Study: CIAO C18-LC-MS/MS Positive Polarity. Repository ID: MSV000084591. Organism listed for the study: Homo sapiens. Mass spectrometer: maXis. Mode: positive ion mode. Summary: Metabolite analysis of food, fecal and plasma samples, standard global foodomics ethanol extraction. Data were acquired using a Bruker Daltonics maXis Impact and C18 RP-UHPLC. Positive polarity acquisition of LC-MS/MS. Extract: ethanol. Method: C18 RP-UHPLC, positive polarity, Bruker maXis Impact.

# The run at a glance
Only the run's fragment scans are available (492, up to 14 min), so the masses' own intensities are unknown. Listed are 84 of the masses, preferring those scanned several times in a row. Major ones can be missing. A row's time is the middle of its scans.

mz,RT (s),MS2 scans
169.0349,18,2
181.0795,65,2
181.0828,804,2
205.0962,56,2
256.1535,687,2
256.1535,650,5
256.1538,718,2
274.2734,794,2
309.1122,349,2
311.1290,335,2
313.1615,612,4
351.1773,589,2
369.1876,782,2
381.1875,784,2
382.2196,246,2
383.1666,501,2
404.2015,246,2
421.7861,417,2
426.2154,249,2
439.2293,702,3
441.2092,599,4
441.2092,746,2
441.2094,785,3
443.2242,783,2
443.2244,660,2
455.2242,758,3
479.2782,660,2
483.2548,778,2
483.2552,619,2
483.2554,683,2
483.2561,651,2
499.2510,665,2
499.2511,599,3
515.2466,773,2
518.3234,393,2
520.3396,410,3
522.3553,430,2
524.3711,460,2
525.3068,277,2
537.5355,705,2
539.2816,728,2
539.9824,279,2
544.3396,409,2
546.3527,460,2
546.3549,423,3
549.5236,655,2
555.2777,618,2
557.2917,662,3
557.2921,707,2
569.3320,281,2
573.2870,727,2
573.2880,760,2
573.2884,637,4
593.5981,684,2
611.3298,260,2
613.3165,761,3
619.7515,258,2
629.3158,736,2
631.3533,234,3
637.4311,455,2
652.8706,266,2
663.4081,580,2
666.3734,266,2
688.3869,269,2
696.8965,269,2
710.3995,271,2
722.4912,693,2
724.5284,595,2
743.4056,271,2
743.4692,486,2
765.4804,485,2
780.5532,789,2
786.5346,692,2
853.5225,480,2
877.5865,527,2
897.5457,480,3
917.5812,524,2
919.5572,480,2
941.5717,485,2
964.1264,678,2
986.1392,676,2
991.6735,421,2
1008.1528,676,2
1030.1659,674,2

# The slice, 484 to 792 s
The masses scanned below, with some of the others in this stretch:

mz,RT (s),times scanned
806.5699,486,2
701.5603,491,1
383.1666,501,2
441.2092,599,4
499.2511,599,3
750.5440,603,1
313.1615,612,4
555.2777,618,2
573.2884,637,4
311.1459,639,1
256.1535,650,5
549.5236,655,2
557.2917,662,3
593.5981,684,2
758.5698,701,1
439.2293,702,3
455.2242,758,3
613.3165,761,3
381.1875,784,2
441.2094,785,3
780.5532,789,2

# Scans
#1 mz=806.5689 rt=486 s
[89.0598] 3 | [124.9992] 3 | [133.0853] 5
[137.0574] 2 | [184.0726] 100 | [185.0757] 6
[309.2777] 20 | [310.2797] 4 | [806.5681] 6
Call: PC 38:6, C46H80NO8P, [M+H]+; phosphatidylcholine by its class-specific fragments.
Fragment ions: 184.0726 C5H15NO4P+ | 309.2777 C20H37O2+ | 806.5681 C46H81NO8P+ (precursor)

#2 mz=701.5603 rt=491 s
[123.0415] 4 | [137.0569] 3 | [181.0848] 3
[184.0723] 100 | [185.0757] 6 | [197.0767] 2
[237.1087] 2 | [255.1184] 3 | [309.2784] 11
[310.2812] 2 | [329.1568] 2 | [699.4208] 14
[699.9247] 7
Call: Lipid: SM 34:2;O2 (C39H77N2O6P, [M+H]+).
Fragment ions: 184.0723 C5H15NO4P+ | 309.2784 C20H37O2+

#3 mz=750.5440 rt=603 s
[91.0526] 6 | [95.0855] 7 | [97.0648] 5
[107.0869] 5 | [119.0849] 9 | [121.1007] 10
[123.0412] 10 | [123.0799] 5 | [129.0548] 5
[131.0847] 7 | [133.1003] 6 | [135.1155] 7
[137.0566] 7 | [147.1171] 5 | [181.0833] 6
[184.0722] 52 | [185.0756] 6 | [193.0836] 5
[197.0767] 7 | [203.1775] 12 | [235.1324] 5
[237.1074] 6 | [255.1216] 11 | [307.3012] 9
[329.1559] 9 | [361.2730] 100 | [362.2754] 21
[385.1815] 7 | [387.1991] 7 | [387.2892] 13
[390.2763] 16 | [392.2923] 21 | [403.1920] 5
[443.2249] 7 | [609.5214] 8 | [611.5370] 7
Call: Composition C43H77NO7P+; not identified further. Estimated probability 0.94. Class: Glycerophospholipids.
Fragment ions: 95.0855 C7H11+ | 97.0648 C6H9O+ | 119.0849 C9H11+ | 121.1007 C9H13+ | 129.0548 C6H9O3+ | 131.0847 C10H11+ | 133.1003 C10H13+ | 135.1155 C10H15+ | 147.1171 C11H15+ | 184.0722 C5H15NO4P+ | 193.0836 C11H13O3+ | 203.1775 C15H23+ | 235.1324 C14H19O3+ | 361.2730 C23H37O3+ | 387.2892 C25H39O3+ | 609.5214 C41H69O3+ | 611.5370 C41H71O3+

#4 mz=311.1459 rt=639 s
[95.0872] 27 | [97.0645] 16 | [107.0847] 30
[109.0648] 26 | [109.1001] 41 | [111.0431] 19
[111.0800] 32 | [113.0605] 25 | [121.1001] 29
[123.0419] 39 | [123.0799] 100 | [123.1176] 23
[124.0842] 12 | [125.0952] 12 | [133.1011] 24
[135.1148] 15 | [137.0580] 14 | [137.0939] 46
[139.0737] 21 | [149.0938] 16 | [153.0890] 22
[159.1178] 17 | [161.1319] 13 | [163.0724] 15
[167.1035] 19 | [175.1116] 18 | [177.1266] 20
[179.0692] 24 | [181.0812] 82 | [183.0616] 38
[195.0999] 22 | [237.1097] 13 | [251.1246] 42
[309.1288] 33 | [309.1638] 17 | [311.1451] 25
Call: Tentative composition C14H24NaO6+. This spectrum alone may not be enough to confirm it. Estimated probability 0.68.
Fragment ions: 97.0645 C6H9O+ | 107.0847 C8H11+ | 109.0648 C7H9O+ | 109.1001 C8H13+ | 111.0431 C6H7O2+ | 111.0800 C7H11O+ | 121.1001 C9H13+ | 125.0952 C8H13O+ | 133.1011 C10H13+ | 137.0939 C7H14NaO+ | 139.0737 C8H11O2+ | 149.0938 C8H14NaO+ | 161.1319 C12H17+ | 163.0724 C8H12NaO2+ | 167.1035 C8H16NaO2+ | 175.1116 C12H15O+ | 177.1266 C12H17O+ | 183.0616 C7H12NaO4+ | 251.1246 C12H20NaO4+ | 311.1451 C14H24NaO6+ (precursor)

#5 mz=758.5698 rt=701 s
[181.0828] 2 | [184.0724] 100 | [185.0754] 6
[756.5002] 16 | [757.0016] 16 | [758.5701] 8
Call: Fragments are those of a phosphatidylcholine. Mass fits PC 34:2, C42H80NO8P, as [M+H]+.
Fragment ions: 184.0724 C5H15NO4P+ | 758.5701 C42H81NO8P+ (precursor)

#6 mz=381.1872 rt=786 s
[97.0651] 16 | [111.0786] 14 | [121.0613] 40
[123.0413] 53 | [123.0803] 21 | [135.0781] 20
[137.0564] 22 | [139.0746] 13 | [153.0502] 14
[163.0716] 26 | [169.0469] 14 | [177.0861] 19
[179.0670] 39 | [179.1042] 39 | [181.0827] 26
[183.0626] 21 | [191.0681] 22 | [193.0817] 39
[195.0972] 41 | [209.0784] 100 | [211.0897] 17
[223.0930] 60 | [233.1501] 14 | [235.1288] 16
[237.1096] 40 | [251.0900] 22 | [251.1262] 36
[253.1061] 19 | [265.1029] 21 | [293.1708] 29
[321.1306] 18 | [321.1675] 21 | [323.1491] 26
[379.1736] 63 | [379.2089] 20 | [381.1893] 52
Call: Ion C18H30NaO7+, likely [M+Na]+ of C18H30O7; structure open. Estimated probability 0.92.
Fragment ions: 97.0651 C6H9O+ | 121.0613 C6H10NaO+ | 135.0781 C7H12NaO+ | 139.0746 C8H11O2+ | 163.0716 C8H12NaO2+ | 169.0469 C6H10NaO4+ | 179.0670 C8H12NaO3+ | 179.1042 C9H16NaO2+ | 183.0626 C7H12NaO4+ | 193.0817 C9H14NaO3+ | 223.0930 C10H16NaO4+ | 233.1501 C13H22NaO2+ | 235.1288 C12H20NaO3+ | 251.1262 C14H19O4+ | 253.1061 C13H17O5+ | 265.1029 C12H18NaO5+ | 293.1708 C15H26NaO4+ | 321.1306 C15H22NaO6+ | 381.1893 C18H30NaO7+ (precursor)

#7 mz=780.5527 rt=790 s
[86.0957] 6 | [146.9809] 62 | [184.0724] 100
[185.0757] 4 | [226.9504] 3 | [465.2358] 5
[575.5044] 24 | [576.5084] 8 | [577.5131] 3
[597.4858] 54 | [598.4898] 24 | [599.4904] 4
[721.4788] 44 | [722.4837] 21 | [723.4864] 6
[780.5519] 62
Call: Composition C42H80NNaO8P+; not identified further. Estimated probability 0.98. Class: Glycerophospholipids.
Fragment ions: 86.0957 C5H12N+ | 146.9809 C2H5NaO4P+ | 465.2358 C23H39NaO6P+ | 721.4788 C39H71NaO8P+ | 780.5519 C42H80NNaO8P+ (precursor)

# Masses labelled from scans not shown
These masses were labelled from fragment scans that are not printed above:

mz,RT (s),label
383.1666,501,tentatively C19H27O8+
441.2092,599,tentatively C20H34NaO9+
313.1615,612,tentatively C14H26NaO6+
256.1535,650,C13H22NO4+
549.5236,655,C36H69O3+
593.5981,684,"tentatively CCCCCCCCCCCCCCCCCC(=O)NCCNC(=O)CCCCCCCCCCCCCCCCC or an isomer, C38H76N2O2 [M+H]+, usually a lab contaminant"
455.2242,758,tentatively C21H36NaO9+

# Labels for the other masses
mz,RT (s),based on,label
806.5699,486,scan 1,"PC 38:6, C46H80NO8P [M+H]+"
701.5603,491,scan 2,"SM 34:2;O2, C39H77N2O6P [M+H]+"
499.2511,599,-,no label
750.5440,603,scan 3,C43H77NO7P+
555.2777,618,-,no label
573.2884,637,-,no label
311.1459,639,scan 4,tentatively C14H24NaO6+
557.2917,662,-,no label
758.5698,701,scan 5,"PC 34:2, C42H80NO8P [M+H]+"
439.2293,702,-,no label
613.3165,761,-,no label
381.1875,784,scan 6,probably C18H30O7 [M+Na]+
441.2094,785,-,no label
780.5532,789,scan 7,C42H80NNaO8P+